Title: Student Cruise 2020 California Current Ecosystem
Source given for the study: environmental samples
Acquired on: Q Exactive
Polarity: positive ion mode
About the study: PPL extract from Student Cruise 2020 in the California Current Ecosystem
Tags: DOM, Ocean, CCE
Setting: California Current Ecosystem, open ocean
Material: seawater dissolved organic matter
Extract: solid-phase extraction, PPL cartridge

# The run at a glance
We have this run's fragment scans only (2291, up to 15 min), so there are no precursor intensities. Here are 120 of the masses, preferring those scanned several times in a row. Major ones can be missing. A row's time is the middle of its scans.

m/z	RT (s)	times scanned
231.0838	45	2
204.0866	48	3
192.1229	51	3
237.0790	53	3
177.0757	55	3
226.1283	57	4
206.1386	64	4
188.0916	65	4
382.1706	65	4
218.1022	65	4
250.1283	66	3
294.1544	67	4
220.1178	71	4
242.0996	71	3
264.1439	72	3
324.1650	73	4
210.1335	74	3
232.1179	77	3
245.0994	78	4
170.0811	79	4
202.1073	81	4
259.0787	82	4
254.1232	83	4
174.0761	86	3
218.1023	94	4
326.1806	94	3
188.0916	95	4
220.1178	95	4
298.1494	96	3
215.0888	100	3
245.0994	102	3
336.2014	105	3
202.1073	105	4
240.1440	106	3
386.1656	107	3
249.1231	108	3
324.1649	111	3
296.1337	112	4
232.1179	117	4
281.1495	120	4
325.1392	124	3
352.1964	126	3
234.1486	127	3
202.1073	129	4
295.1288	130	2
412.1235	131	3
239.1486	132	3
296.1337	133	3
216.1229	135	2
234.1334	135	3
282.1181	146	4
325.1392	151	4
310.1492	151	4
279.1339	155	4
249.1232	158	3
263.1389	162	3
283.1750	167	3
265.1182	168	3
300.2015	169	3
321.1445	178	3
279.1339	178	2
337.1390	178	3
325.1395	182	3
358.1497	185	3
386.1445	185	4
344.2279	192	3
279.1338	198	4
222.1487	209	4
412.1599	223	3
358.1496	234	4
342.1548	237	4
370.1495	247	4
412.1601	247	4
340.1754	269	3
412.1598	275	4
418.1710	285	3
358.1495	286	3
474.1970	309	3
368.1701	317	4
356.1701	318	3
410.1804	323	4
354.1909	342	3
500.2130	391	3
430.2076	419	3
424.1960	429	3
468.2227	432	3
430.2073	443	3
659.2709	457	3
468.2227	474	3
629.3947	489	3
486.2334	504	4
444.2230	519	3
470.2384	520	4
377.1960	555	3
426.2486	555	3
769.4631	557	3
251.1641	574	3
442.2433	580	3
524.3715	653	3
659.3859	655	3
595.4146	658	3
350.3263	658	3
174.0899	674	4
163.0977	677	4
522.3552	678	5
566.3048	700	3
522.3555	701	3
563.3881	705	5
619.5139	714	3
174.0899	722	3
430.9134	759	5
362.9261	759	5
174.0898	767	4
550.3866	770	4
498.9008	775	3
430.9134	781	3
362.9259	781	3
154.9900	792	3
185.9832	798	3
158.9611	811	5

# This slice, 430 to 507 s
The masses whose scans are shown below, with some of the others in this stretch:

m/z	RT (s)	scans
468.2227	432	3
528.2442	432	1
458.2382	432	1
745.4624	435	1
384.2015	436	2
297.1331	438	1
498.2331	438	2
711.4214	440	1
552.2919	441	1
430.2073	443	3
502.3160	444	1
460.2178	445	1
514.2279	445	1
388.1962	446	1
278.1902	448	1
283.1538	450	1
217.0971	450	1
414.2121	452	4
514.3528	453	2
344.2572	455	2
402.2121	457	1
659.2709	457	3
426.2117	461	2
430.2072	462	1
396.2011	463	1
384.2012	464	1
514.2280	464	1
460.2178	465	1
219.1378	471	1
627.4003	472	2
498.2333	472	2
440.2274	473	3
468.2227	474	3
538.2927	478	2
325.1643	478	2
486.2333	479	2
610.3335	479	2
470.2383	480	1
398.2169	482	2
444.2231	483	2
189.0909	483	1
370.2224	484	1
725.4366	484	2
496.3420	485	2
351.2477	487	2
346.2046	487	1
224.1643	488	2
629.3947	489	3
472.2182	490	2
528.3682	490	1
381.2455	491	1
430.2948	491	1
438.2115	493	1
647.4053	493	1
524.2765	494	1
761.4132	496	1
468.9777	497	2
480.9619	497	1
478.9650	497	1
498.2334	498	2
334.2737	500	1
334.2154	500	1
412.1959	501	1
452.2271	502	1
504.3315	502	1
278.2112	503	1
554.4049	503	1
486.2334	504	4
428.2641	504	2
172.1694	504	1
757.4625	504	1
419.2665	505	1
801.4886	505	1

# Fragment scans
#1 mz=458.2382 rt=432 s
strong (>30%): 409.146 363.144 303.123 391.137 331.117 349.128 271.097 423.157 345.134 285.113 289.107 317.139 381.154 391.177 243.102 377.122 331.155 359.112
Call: Ion C22H36NO9+, likely [M+NH4]+ of C22H32O9; structure open. Some main peaks are unassigned, so the spectrum may be mixed.

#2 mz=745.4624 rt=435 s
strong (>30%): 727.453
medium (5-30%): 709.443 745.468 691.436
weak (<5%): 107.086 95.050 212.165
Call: Ion C41H65N2O10+, likely [M+H]+ of C41H64N2O10; structure open. This scan alone may not settle the call.
Peak assignments: m/z 745.468 C41H65N2O10+ precursor; m/z 727.453 C41H63N2O9+ (H2O lost); m/z 709.443 C41H61N2O8+ (2 H2O lost); m/z 691.436 C41H59N2O7+ (3 H2O lost)

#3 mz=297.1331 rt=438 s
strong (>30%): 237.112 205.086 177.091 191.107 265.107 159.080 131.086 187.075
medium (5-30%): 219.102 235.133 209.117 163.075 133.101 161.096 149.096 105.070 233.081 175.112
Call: Ion C15H21O6+, likely [M+H]+ of C15H20O6; structure open.
Peak assignments: m/z 265.107 C14H17O5+ (CH4O lost); m/z 237.112 C13H17O4+ (C2H4O2 lost); m/z 235.133 C14H19O3+ (CH2O3 lost); m/z 233.081 C13H13O4+; m/z 219.102 C13H15O3+ (C2H6O3 lost); m/z 209.117 C12H17O3+ (C3H4O3 lost); m/z 205.086 C12H13O3+ (C3H8O3 lost); m/z 191.107 C12H15O2+; m/z 187.075 C12H11O2+; m/z 177.091 C11H13O2+; m/z 175.112 C12H15O+; m/z 163.075 C10H11O2+; m/z 161.096 C11H13O+; m/z 159.080 C11H11O+; m/z 149.096 C10H13O+; m/z 133.101 C10H13+; m/z 131.086 C10H11+; m/z 105.070 C8H9+

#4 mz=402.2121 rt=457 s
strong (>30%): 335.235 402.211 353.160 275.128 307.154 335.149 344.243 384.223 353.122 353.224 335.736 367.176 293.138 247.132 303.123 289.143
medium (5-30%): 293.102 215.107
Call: Ion C19H32NO8+, likely [M+NH4]+ of C19H28O8; structure open.

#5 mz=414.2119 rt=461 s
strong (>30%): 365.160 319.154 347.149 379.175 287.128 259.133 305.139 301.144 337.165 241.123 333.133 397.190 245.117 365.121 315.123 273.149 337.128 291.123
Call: Ion C20H32NO8+, likely [M+NH4]+ of C20H28O8; structure open.
Peak assignments: m/z 379.175 C20H27O7+ (H2O + NH3 lost); m/z 365.160 C19H25O7+; m/z 347.149 C19H23O6+; m/z 337.165 C18H25O6+ (C2H7NO2 lost); m/z 333.133 C18H21O6+; m/z 319.154 C18H23O5+; m/z 315.123 C18H19O5+; m/z 305.139 C17H21O5+; m/z 301.144 C18H21O4+; m/z 287.128 C17H19O4+; m/z 273.149 C17H21O3+

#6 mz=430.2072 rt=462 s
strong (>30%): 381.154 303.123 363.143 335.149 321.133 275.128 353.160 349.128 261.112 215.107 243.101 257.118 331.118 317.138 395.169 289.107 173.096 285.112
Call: Ion C20H32NO9+, likely [M+NH4]+ of C20H28O9; structure open.
Peak assignments: m/z 381.154 C19H25O8+; m/z 353.160 C18H25O7+ (C2H7NO2 lost); m/z 335.149 C18H23O6+; m/z 331.118 C18H19O6+; m/z 303.123 C17H19O5+; m/z 215.107 C14H15O2+; m/z 173.096 C12H13O+

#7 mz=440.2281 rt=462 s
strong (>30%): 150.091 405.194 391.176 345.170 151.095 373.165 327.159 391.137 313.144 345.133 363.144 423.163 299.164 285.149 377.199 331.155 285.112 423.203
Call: Ion formula C22H34NO8+; adduct and structure open.
Peak assignments: m/z 423.203 C22H31O8+ (NH3 lost); m/z 391.176 C21H27O7+; m/z 373.165 C21H25O6+; m/z 363.144 C19H23O7+; m/z 345.170 C20H25O5+; m/z 331.155 C19H23O5+; m/z 327.159 C20H23O4+; m/z 313.144 C19H21O4+; m/z 299.164 C19H23O3+; m/z 150.091 C9H12NO+

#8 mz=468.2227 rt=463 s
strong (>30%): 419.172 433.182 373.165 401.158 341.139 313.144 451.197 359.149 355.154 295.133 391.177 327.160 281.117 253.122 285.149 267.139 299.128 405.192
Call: Ion formula C23H34NO9+; adduct and structure open.
Peak assignments: m/z 451.197 C23H31O9+ (NH3 lost); m/z 419.172 C22H27O8+; m/z 405.192 C22H29O7+ (CH5NO2 lost); m/z 391.177 C21H27O7+ (C2H7NO2 lost); m/z 373.165 C21H25O6+; m/z 359.149 C20H23O6+; m/z 355.154 C21H23O5+; m/z 341.139 C20H21O5+; m/z 327.160 C20H23O4+; m/z 285.149 C18H21O3+; m/z 253.122 C17H17O2+

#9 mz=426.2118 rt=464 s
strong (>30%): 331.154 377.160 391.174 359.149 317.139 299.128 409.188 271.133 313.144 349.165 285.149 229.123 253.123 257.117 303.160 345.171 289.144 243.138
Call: Ion C21H32NO8+, likely [M+NH4]+ of C21H28O8; structure open.
Peak assignments: m/z 409.188 C21H29O8+ (NH3 lost); m/z 377.160 C20H25O7+; m/z 359.149 C20H23O6+; m/z 349.165 C19H25O6+ (C2H7NO2 lost); m/z 345.171 C20H25O5+; m/z 331.154 C19H23O5+; m/z 317.139 C18H21O5+; m/z 313.144 C19H21O4+; m/z 303.160 C18H23O4+; m/z 299.128 C18H19O4+; m/z 289.144 C17H21O4+; m/z 285.149 C18H21O3+; m/z 243.138 C16H19O2+; m/z 229.123 C15H17O2+

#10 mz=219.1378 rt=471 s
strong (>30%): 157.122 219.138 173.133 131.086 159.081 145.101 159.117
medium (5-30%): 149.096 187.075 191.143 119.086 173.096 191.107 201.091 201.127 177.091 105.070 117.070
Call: Ion formula C14H19O2+; adduct and structure open.
Peak assignments: m/z 219.138 C14H19O2+ precursor; m/z 201.127 C14H17O+ (H2O lost); m/z 191.143 C13H19O+ (CO lost); m/z 191.107 C12H15O2+ (C2H4 lost); m/z 177.091 C11H13O2+ (C3H6 lost); m/z 173.133 C13H17+ (CH2O2 lost); m/z 173.096 C12H13O+ (C2H6O lost); m/z 159.117 C12H15+ (C2H4O2 lost); m/z 159.081 C11H11O+ (C3H8O lost); m/z 149.096 C10H13O+ (C4H6O lost); m/z 145.101 C11H13+ (C3H6O2 lost); m/z 131.086 C10H11+ (C4H8O2 lost); m/z 119.086 C9H11+; m/z 117.070 C9H9+; m/z 105.070 C8H9+

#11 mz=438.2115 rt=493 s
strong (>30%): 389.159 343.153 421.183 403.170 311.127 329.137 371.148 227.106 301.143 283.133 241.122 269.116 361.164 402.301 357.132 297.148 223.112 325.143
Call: Tentative composition C22H32NO8+. This ion alone may not settle the call.

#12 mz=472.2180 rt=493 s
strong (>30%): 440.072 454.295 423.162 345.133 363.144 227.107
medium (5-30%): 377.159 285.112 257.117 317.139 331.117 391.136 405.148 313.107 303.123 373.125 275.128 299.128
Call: Ion C22H34NO10+, likely [M+NH4]+ of C22H30O10; structure open.

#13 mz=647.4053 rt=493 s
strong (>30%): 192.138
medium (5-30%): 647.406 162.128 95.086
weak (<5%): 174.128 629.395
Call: Formula candidates: C39H55N2O6+ 0.70. Top candidate: [M+H]+ of C39H54N2O6. If C39H55N2O6+: fragments: 192.138 C12H18NO+, 174.128 C12H16N+, 162.128 C11H16N+, 95.086 C7H11+.

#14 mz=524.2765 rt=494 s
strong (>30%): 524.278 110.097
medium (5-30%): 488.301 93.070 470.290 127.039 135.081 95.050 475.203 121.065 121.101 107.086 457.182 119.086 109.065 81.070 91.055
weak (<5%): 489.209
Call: Losses from the precursor: HCl to 488.301. Fragments with one fitting formula: 135.081 C9H11O+, 127.039 C6H7O3+, 121.101 C9H13+, 121.065 C8H9O+, 119.086 C9H11+, 110.097 C7H12N+, 109.065 C7H9O+, 107.086 C8H11+, 95.050 C6H7O+, 93.070 C7H9+, 91.055 C7H7+, 81.070 C6H9+.

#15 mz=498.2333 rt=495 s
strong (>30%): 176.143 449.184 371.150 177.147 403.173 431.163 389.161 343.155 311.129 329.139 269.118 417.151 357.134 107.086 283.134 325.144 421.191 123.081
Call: Ion formula C24H36NO10+; adduct and structure open. This scan alone may not settle the call.

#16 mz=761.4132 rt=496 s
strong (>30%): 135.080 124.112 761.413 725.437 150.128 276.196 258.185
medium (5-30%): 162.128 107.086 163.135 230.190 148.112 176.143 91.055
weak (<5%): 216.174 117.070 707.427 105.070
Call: Fragments with one fitting formula: 150.128 C10H16N+, 135.080 C9H11O+, 124.112 C8H14N+, 107.086 C8H11+, 91.055 C7H7+.

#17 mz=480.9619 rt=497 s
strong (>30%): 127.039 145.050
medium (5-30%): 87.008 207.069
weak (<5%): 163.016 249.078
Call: Fragments with one fitting formula: 127.039 C6H7O3+, 87.008 C3H3O3+.

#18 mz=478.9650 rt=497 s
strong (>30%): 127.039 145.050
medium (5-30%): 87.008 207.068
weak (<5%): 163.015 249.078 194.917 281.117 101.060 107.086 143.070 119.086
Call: Fragments with one fitting formula: 127.039 C6H7O3+, 87.008 C3H3O3+.

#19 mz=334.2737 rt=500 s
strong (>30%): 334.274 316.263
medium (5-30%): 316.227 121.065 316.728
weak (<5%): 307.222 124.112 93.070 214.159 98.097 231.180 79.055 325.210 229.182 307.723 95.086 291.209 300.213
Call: Ion C21H36NO2+, likely [M+H]+ of C21H35NO2; structure open.
Peak assignments: m/z 334.274 C21H36NO2+ precursor; m/z 316.263 C21H34NO+ (H2O lost); m/z 124.112 C8H14N+; m/z 121.065 C8H9O+; m/z 98.097 C6H12N+; m/z 95.086 C7H11+; m/z 93.070 C7H9+; m/z 79.055 C6H7+

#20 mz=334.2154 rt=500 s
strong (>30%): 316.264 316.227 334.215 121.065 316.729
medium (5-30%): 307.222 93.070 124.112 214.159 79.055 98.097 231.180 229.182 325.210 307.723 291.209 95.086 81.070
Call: Fragments with one fitting formula: 124.112 C8H14N+, 121.065 C8H9O+, 98.097 C6H12N+, 95.086 C7H11+, 93.070 C7H9+, 81.070 C6H9+, 79.055 C6H7+.

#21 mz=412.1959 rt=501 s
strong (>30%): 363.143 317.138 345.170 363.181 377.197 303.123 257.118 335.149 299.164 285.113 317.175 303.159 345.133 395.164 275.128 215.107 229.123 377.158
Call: Ion C20H30NO8+, likely [M+NH4]+ of C20H26O8; structure open.
Peak assignments: m/z 335.149 C18H23O6+ (C2H7NO2 lost); m/z 317.175 C19H25O4+ (CH5NO4 lost); m/z 317.138 C18H21O5+; m/z 303.159 C18H23O4+; m/z 303.123 C17H19O5+; m/z 299.164 C19H23O3+; m/z 285.113 C17H17O4+; m/z 275.128 C16H19O4+; m/z 229.123 C15H17O2+; m/z 215.107 C14H15O2+

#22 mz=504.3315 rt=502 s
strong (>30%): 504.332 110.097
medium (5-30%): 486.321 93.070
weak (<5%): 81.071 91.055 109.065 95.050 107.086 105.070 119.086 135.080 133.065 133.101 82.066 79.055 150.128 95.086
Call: Ion formula C29H46NO6+; adduct and structure open.
Peak assignments: m/z 504.332 C29H46NO6+ precursor; m/z 110.097 C7H12N+; m/z 109.065 C7H9O+; m/z 107.086 C8H11+; m/z 105.070 C8H9+; m/z 95.050 C6H7O+; m/z 93.070 C7H9+; m/z 91.055 C7H7+; m/z 81.071 C6H9+

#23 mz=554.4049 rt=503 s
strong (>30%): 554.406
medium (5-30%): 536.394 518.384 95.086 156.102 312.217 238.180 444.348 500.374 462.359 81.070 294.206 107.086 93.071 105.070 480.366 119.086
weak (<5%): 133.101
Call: Ion formula C31H56NO7+; adduct and structure open.
Peak assignments: m/z 554.406 C31H56NO7+ precursor; m/z 518.384 C31H52NO5+ (2 H2O lost); m/z 500.374 C31H50NO4+ (3 H2O lost); m/z 462.359 C28H48NO4+ (C3H8O3 lost); m/z 444.348 C28H46NO3+; m/z 312.217 C17H30NO4+; m/z 238.180 C14H24NO2+; m/z 156.102 C8H14NO2+; m/z 133.101 C10H13+; m/z 119.086 C9H11+; m/z 107.086 C8H11+; m/z 105.070 C8H9+; m/z 95.086 C7H11+; m/z 93.071 C7H9+; m/z 81.070 C6H9+

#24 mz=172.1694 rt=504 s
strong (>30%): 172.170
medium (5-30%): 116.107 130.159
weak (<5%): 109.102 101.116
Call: Ion C10H22NO+, likely [M+H]+ of C10H21NO; structure open. Likely class: Carboxylic acids and derivatives.
Chance of each structure for C10H21NO [M+H]+: N,N-Dibutylacetamide, CCCCN(CCCC)C(C)=O 17%; not listed 83%
Peak assignments: m/z 172.170 C10H22NO+ precursor; m/z 130.159 C8H20N+ (C2H2O lost); m/z 116.107 C6H14NO+ (C4H8 lost); m/z 109.102 C8H13+

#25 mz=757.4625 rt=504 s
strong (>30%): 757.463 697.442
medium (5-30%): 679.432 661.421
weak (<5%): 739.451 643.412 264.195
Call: Ion C42H65N2O10+, likely [M+H]+ of C42H64N2O10; structure open.

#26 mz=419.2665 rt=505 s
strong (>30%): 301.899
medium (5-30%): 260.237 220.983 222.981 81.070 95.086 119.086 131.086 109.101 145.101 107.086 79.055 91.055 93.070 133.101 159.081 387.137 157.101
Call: Ion C20H40N2O5P+, likely [M+H]+ of C20H39N2O5P; structure open. Likely class: Organic phosphoric acids and derivatives. This scan alone may not settle the call.
Chance of each structure for C20H39N2O5P [M+H]+: CCCCCCCC=CC=CCCC=CC(O)C(N)COP(=O)(O)OCCN (in silico) 14%; not listed 86%
Peak assignments: m/z 260.237 C18H30N+; m/z 159.081 C11H11O+; m/z 157.101 C12H13+; m/z 145.101 C11H13+; m/z 133.101 C10H13+; m/z 131.086 C10H11+; m/z 119.086 C9H11+; m/z 109.101 C8H13+; m/z 107.086 C8H11+; m/z 95.086 C7H11+; m/z 93.070 C7H9+; m/z 91.055 C7H7+; m/z 81.070 C6H9+; m/z 79.055 C6H7+

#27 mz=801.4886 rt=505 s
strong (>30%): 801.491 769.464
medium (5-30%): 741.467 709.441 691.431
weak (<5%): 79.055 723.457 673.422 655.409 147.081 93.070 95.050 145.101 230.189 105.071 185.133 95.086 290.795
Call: Losses from the precursor: CH4O to 769.464. Fragments with one fitting formula: 145.101 C11H13+, 95.050 C6H7O+, 93.070 C7H9+, 79.055 C6H7+.

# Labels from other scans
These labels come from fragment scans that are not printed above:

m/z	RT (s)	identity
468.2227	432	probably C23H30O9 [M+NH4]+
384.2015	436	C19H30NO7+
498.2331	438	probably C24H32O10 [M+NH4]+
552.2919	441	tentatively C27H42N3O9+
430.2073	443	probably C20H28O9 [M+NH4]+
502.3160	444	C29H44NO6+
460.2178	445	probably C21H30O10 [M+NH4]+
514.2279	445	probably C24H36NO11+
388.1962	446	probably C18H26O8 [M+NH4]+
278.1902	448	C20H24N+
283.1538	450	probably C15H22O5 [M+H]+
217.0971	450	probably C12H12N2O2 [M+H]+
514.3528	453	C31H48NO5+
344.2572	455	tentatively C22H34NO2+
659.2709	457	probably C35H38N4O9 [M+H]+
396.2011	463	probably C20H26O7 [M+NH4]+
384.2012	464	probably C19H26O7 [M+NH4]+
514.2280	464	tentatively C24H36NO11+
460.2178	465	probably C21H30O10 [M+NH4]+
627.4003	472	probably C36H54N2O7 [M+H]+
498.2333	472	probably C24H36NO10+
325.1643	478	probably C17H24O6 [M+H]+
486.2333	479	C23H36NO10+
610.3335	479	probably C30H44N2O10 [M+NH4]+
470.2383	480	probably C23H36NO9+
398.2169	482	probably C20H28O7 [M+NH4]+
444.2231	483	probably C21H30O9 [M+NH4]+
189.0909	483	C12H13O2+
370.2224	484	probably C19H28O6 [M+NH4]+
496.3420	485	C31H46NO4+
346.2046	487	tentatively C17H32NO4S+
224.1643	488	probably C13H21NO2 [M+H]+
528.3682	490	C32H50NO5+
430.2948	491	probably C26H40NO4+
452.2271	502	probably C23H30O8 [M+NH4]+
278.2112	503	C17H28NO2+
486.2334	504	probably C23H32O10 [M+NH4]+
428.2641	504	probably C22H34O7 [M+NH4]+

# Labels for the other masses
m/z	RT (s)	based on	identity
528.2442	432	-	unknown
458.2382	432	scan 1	probably C22H32O9 [M+NH4]+ (the spectrum may be mixed)
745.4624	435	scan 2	probably C41H64N2O10 [M+H]+
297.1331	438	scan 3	probably C15H20O6 [M+H]+
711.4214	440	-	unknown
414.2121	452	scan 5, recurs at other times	probably C20H28O8 [M+NH4]+ (perhaps background, or a peak's tail)
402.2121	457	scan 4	probably C19H28O8 [M+NH4]+
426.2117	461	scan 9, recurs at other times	probably C21H28O8 [M+NH4]+ (perhaps background, or a peak's tail)
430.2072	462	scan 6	probably C20H28O9 [M+NH4]+
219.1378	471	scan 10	C14H19O2+
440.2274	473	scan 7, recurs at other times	C22H34NO8+ (perhaps background, or a peak's tail)
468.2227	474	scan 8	C23H34NO9+
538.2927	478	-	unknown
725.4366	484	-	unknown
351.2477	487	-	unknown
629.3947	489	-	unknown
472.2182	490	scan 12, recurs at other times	probably C22H30O10 [M+NH4]+ (perhaps background, or a peak's tail)
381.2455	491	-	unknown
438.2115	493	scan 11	tentatively C22H32NO8+
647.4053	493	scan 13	unknown
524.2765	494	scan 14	unknown
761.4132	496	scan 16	unknown
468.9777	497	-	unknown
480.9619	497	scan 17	unknown
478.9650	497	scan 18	unknown
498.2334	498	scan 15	probably C24H36NO10+
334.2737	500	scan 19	probably C21H35NO2 [M+H]+
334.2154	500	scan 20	unknown
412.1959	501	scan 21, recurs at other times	probably C20H26O8 [M+NH4]+ (perhaps background, or a peak's tail)
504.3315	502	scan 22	C29H46NO6+
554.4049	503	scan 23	C31H56NO7+
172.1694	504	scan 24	probably C10H21NO [M+H]+
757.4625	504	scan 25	probably C42H64N2O10 [M+H]+
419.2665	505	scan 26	probably C20H39N2O5P [M+H]+
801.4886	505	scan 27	unknown